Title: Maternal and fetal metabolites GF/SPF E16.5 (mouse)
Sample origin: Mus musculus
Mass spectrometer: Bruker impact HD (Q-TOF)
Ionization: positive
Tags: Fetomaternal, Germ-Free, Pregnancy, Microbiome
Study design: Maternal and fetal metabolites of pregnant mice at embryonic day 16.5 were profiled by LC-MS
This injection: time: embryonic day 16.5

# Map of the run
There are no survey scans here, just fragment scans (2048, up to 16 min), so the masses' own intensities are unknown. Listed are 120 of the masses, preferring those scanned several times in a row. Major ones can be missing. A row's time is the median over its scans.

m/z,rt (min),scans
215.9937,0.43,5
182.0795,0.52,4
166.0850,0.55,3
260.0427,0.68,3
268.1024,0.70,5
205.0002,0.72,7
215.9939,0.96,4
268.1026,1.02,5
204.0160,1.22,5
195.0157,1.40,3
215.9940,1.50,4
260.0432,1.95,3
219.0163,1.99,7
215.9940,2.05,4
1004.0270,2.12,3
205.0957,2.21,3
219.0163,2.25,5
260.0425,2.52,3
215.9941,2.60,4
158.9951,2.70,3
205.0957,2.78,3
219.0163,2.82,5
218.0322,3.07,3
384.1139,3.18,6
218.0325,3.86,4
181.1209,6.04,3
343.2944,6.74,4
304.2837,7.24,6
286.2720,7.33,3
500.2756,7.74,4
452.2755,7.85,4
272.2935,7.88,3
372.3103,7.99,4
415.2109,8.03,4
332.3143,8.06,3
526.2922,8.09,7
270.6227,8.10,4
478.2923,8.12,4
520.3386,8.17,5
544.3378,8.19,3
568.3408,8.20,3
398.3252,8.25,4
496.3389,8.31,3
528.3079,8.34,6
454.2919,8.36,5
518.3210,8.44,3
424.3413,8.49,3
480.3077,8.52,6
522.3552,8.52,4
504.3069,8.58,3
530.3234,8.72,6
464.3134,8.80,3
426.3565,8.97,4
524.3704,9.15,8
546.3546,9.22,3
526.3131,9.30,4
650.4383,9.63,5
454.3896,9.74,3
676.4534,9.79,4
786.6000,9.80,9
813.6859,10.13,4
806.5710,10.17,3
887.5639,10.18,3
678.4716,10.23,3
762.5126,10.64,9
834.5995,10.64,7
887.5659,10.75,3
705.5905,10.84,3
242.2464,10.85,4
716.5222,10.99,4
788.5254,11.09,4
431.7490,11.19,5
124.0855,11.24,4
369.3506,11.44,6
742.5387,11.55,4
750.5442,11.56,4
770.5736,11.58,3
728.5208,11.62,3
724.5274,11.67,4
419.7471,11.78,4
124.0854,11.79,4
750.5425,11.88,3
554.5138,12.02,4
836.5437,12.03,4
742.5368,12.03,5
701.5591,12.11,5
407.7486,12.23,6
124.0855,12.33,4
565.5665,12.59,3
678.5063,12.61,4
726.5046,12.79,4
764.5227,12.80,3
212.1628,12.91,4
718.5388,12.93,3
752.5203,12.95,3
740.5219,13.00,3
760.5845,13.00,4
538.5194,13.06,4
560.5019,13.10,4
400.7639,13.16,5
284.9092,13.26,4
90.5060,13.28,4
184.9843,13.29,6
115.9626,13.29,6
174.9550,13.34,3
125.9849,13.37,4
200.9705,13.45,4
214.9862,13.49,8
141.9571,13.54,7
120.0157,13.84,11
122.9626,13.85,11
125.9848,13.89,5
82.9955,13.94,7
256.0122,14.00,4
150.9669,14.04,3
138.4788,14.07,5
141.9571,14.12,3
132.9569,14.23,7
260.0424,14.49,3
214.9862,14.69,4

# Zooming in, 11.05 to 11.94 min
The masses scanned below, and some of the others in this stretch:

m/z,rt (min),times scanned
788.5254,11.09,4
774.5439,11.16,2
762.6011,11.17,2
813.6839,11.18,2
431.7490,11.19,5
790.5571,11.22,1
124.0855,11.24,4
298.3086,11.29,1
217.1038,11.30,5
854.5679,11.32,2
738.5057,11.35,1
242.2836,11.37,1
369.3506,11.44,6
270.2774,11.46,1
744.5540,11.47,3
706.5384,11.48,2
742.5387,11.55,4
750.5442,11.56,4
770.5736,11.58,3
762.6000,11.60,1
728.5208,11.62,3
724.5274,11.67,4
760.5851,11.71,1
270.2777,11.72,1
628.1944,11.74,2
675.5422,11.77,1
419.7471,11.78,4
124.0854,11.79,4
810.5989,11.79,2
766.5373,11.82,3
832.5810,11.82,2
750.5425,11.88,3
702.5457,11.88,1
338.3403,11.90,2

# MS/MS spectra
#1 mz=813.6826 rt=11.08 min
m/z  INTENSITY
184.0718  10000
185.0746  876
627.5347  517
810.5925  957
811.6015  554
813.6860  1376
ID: sphingomyelin; SM 42:2;O2; C47H93N2O6P; [M+H]+. Sum composition; the individual chains are not resolved.
Assigned peaks:
  184.0718 = C5H15NO4P+
  813.6860 = C47H94N2O6P+ (precursor)

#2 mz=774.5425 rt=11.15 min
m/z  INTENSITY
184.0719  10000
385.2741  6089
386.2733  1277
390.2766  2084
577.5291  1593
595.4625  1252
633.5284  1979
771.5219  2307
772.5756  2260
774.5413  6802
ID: Composition C45H77NO7P+; not identified further. Class: Glycerophospholipids.
Assigned peaks:
  184.0719 = C5H15NO4P+
  385.2741 = C25H37O3+
  774.5413 = C45H77NO7P+ (precursor)

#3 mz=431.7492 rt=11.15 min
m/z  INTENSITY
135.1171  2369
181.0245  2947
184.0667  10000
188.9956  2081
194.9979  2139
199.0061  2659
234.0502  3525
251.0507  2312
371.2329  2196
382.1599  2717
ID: Unknown.

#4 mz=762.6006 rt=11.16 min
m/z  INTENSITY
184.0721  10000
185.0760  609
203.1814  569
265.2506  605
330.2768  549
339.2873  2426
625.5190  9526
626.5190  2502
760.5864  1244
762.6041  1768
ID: Level 3: PC 34:0 | C42H84NO8P | [M+H]+. Only the total of carbons and double bonds is known.
Assigned peaks:
  184.0721 = C5H15NO4P+
  265.2506 = C18H33O+
  330.2768 = C22H36NO+
  339.2873 = C21H39O3+
  762.6041 = C42H85NO8P+ (precursor)

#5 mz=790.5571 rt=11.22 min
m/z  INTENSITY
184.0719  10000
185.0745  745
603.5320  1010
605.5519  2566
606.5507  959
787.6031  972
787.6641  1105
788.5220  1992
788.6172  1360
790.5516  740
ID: Ion C42H81NO10P+, likely [M+H]+ of C42H80NO10P; structure open. A better scan would help confirm this.
Assigned peaks:
  184.0719 = C5H15NO4P+
  603.5320 = C39H71O4+
  605.5519 = C39H73O4+
  790.5516 = C42H81NO10P+ (precursor)

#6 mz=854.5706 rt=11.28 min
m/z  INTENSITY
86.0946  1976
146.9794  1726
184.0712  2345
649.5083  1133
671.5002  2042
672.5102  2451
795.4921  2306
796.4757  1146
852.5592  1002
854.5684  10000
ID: Composition C48H82NNaO8P+; not identified further. A better scan would help confirm this.

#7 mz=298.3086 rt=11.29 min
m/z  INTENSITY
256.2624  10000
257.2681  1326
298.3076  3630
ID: Precursor loses C3H6 to 256.2624. Tentative formulas, best first: C19H40NO+, score 0.13.

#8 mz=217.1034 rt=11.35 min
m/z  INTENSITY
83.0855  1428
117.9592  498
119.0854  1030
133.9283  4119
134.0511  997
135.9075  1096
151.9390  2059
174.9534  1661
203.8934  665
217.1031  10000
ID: No annotation.

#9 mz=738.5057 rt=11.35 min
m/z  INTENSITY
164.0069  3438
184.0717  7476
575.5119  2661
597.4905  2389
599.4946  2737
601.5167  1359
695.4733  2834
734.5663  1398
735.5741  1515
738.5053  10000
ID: Tentative composition C41H73NO8P+.

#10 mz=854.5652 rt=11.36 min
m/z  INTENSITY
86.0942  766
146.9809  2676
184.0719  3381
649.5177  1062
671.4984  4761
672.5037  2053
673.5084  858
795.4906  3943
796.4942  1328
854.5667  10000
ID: Ion C48H82NNaO8P+, likely [M+Na]+ of C48H82NO8P; structure open. Class: Glycerophospholipids.
Assigned peaks:
  146.9809 = C2H5NaO4P+
  795.4906 = C45H73NaO8P+ (loss of C3H9N)
  854.5667 = C48H82NNaO8P+ (precursor)

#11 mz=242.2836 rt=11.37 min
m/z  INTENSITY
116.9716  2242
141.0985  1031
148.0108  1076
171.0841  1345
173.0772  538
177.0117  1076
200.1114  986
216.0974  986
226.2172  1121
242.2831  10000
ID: Tentative composition C16H36N+.

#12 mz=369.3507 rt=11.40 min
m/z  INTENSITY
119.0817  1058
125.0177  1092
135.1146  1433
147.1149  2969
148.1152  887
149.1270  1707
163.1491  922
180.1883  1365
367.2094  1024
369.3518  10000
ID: Composition C27H45+; not identified further. A better scan would help confirm this.

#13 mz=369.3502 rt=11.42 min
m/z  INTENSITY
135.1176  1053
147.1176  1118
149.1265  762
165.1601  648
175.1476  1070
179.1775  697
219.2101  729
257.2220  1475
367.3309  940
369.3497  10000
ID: Tentative composition C27H45+.

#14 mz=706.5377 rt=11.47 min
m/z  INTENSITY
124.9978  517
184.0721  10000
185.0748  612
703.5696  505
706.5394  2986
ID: [M+H]+ of PC 30:0, C38H76NO8P (rule-based lipid annotation).
Assigned peaks:
  184.0721 = C5H15NO4P+
  706.5394 = C38H77NO8P+ (precursor)

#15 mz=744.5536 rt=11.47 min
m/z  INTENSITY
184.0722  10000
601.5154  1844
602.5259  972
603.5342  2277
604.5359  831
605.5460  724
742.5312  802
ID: Composition C41H79NO8P+; not identified further. Class: Glycerophospholipids.
Assigned peaks:
  184.0722 = C5H15NO4P+
  601.5154 = C39H69O4+
  602.5259 = C35H73NO4P+
  603.5342 = C39H71O4+
  605.5460 = C39H73O4+

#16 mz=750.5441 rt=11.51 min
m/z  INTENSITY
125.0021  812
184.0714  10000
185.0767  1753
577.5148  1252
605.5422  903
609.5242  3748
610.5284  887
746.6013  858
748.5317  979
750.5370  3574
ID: Tentative composition C43H77NO7P+. Class: Glycerophospholipids.
Assigned peaks:
  184.0714 = C5H15NO4P+
  577.5148 = C37H69O4+
  609.5242 = C41H69O3+
  750.5370 = C43H77NO7P+ (precursor)

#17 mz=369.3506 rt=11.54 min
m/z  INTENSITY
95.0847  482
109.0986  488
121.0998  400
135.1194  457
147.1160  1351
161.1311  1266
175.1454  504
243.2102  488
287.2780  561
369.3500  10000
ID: Composition C27H45+; not identified further.

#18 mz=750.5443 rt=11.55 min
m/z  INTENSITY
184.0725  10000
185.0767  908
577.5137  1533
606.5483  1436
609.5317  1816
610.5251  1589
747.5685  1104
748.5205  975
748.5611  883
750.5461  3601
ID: Tentative composition C40H81NO7PS+. Class: Glycerophospholipids.
Assigned peaks:
  184.0725 = C5H15NO4P+
  750.5461 = C40H81NO7PS+ (precursor)

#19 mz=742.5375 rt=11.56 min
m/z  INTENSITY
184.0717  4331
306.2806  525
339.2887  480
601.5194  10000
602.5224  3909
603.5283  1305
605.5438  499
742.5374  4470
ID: Composition C41H77NO8P+; not identified further. Class: Glycerophospholipids.
Assigned peaks:
  184.0717 = C5H15NO4P+
  339.2887 = C21H39O3+
  601.5194 = C39H69O4+
  742.5374 = C41H77NO8P+ (precursor)

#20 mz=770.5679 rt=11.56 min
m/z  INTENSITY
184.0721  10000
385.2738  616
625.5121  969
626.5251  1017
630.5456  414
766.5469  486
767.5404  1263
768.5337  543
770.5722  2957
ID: Composition C43H81NO8P+; not identified further. Class: Glycerophospholipids.
Assigned peaks:
  184.0721 = C5H15NO4P+
  385.2738 = C25H37O3+
  626.5251 = C37H73NO4P+
  630.5456 = C40H72NO4+
  770.5722 = C43H81NO8P+ (precursor)

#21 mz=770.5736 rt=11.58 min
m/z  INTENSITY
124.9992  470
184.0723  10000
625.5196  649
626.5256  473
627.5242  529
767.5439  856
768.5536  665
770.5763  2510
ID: Tentative composition C43H81NO8P+.
Assigned peaks:
  124.9992 = C2H6O4P+
  184.0723 = C5H15NO4P+
  625.5196 = C41H69O4+
  626.5256 = C37H73NO4P+

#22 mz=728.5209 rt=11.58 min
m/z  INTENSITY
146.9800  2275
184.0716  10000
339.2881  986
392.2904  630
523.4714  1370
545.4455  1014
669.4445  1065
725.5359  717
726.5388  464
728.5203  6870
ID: Ion C40H75NO8P+, likely [M+H]+ of C40H74NO8P; structure open.
Assigned peaks:
  184.0716 = C5H15NO4P+
  339.2881 = C21H39O3+
  392.2904 = C20H43NO4P+
  523.4714 = C33H63O4+
  669.4445 = C37H66O8P+ (loss of C3H9N)
  728.5203 = C40H75NO8P+ (precursor)

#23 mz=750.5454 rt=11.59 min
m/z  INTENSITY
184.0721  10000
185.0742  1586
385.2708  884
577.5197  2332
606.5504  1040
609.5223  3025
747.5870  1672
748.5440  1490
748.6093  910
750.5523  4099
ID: Tentative composition C40H81NO7PS+.
Assigned peaks:
  184.0721 = C5H15NO4P+
  577.5197 = C37H69O4+
  750.5523 = C40H81NO7PS+ (precursor)

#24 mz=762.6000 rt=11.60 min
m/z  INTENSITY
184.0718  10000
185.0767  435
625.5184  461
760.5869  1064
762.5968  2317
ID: phosphatidylcholine; PC 34:0; C42H84NO8P; [M+H]+.
Assigned peaks:
  184.0718 = C5H15NO4P+
  762.5968 = C42H85NO8P+ (precursor)

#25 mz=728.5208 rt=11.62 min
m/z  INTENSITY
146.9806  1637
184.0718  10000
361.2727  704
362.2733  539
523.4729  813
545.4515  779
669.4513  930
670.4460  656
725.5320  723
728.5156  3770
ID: Tentative composition C38H76NNaO8P+. Class: Glycerophospholipids.
Assigned peaks:
  146.9806 = C2H5NaO4P+
  728.5156 = C38H76NNaO8P+ (precursor)

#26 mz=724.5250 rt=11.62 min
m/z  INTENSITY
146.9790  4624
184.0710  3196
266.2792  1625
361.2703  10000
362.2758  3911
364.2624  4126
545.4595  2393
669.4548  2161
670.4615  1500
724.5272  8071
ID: Composition C41H75NO7P+; not identified further. Class: Glycerophospholipids.
Assigned peaks:
  361.2703 = C23H37O3+
  724.5272 = C41H75NO7P+ (precursor)

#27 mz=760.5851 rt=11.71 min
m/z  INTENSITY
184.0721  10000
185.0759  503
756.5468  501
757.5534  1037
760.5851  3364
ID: Ion C42H83NO8P+, likely [M+H]+ of C42H82NO8P; structure open. Class: Glycerophospholipids.
Assigned peaks:
  184.0721 = C5H15NO4P+
  760.5851 = C42H83NO8P+ (precursor)

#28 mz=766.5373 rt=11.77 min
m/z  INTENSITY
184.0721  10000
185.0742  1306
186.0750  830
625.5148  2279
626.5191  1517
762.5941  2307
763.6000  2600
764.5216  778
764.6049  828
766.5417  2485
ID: Tentative composition C43H77NO8P+. Class: Glycerophospholipids.
Assigned peaks:
  184.0721 = C5H15NO4P+
  766.5417 = C43H77NO8P+ (precursor)

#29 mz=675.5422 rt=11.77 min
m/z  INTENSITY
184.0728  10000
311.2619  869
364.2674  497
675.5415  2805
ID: Level 3: SM 32:1;O2 | C37H75N2O6P | [M+H]+. Sum composition; the individual chains are not resolved.
Assigned peaks:
  184.0728 = C5H15NO4P+
  675.5415 = C37H76N2O6P+ (precursor)

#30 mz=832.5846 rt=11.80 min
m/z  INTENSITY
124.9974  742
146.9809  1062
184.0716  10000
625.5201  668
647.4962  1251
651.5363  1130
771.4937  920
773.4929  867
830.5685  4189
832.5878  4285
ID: Ion C48H83NO8P+, likely [M+H]+ of C48H82NO8P; structure open. Class: Glycerophospholipids. A better scan would help confirm this.
Assigned peaks:
  184.0716 = C5H15NO4P+
  625.5201 = C41H69O4+
  647.4962 = C36H72O7P+
  832.5878 = C48H83NO8P+ (precursor)

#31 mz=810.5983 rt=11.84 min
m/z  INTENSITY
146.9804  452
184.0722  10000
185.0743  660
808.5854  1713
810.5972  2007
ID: Ion C46H85NO8P+, likely [M+H]+ of C46H84NO8P; structure open. Class: Glycerophospholipids.
Assigned peaks:
  184.0722 = C5H15NO4P+
  810.5972 = C46H85NO8P+ (precursor)

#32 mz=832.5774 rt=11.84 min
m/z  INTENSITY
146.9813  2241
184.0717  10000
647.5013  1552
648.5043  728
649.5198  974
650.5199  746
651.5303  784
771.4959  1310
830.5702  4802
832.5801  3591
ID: Appears at about the same time as scan 31, and together they fit one molecule, C46H84NO8P, as [M+H]+ there and [M+Na]+ here. Going by this scan only: Tentatively the lipid PC 40:7 (C48H82NO8P, [M+H]+). A better scan would help confirm this.
Assigned peaks:
  184.0717 = C5H15NO4P+
  832.5801 = C48H83NO8P+ (precursor)

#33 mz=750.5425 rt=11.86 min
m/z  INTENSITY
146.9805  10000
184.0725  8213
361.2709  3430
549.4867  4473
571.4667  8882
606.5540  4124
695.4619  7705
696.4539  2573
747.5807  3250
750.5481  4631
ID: Tentative composition C43H77NO7P+. Class: Glycerophospholipids. A better scan would help confirm this.
Assigned peaks:
  184.0725 = C5H15NO4P+
  361.2709 = C23H37O3+
  549.4867 = C35H65O4+
  571.4667 = C37H63O4+
  750.5481 = C43H77NO7P+ (precursor)

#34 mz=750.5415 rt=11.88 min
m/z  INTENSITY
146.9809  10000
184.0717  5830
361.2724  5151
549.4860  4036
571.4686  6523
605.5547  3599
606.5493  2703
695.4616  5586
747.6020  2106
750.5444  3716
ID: Tentative composition C43H77NO7P+. Class: Glycerophospholipids. A better scan would help confirm this.
Assigned peaks:
  184.0717 = C5H15NO4P+
  361.2724 = C23H37O3+
  549.4860 = C35H65O4+
  571.4686 = C37H63O4+
  605.5547 = C42H71NO+•
  750.5444 = C43H77NO7P+ (precursor)

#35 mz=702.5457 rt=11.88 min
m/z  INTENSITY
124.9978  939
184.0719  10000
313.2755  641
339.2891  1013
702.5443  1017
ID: Composition C39H77NO7P+; not identified further. Class: Glycerophospholipids.
Assigned peaks:
  184.0719 = C5H15NO4P+
  339.2891 = C21H39O3+
  702.5443 = C39H77NO7P+ (precursor)

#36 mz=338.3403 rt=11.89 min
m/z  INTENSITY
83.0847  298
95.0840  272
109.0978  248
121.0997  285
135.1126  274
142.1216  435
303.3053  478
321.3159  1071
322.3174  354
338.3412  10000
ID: Probably FA 22:1 amide, C22H43NO, as [M+H]+.

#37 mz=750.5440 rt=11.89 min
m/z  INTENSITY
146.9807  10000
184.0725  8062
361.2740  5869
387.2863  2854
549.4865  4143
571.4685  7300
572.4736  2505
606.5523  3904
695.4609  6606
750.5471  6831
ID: Tentative composition C43H77NO7P+. Class: Glycerophospholipids. A better scan would help confirm this.
Assigned peaks:
  184.0725 = C5H15NO4P+
  361.2740 = C23H37O3+
  387.2863 = C25H39O3+
  549.4865 = C35H65O4+
  571.4685 = C37H63O4+
  750.5471 = C43H77NO7P+ (precursor)

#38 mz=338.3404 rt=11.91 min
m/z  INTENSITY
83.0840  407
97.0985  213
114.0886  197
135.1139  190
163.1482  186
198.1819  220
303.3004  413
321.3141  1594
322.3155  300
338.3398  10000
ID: Tentatively the lipid FA 22:1 amide (C22H43NO, [M+H]+). A better scan would help confirm this.
Assigned peaks:
  163.1482 = C12H19+
  321.3141 = C22H41O+ (loss of NH3)
  338.3398 = C22H44NO+ (precursor)

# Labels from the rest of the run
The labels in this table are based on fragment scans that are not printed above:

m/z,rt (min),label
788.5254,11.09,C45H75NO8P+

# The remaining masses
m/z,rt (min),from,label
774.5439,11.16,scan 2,C45H77NO7P+
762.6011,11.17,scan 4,"PC 34:0, C42H84NO8P [M+H]+"
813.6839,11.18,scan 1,"SM 42:2;O2, C47H93N2O6P [M+H]+"
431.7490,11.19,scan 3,unknown
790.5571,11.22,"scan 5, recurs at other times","probably C42H80NO10P [M+H]+ (perhaps background, or a peak's tail)"
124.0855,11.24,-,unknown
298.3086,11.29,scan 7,unknown
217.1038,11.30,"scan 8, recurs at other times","unknown (perhaps background, or a peak's tail)"
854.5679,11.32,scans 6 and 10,probably C48H82NO8P [M+Na]+
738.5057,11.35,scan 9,tentatively C41H73NO8P+
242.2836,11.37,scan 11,tentatively C16H36N+
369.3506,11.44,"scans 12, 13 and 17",probably C27H45+
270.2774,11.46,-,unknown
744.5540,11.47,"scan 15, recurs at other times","C41H79NO8P+ (perhaps background, or a peak's tail)"
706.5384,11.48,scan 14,"PC 30:0, C38H76NO8P [M+H]+"
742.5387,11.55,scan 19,C41H77NO8P+
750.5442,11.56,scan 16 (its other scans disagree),tentatively C43H77NO7P+
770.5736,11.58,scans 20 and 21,C43H81NO8P+
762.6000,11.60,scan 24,"PC 34:0, C42H84NO8P [M+H]+"
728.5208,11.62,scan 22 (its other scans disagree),probably C40H74NO8P [M+H]+
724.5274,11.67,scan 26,C41H75NO7P+
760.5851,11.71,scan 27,probably C42H82NO8P [M+H]+
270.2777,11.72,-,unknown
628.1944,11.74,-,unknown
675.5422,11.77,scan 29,"SM 32:1;O2, C37H75N2O6P [M+H]+"
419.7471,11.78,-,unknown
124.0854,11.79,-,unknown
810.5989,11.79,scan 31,probably C46H84NO8P [M+H]+
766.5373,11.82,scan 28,tentatively C43H77NO8P+
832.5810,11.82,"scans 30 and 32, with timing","tentatively PC 40:7, C48H82NO8P [M+H]+, though it may just be [M+Na]+ of the molecule that gives 810.5989 (C46H84NO8P)"
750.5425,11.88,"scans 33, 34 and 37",tentatively C43H77NO7P+
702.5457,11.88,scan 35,C39H77NO7P+
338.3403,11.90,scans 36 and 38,"likely FA 22:1 amide, C22H43NO [M+H]+, usually a lab contaminant"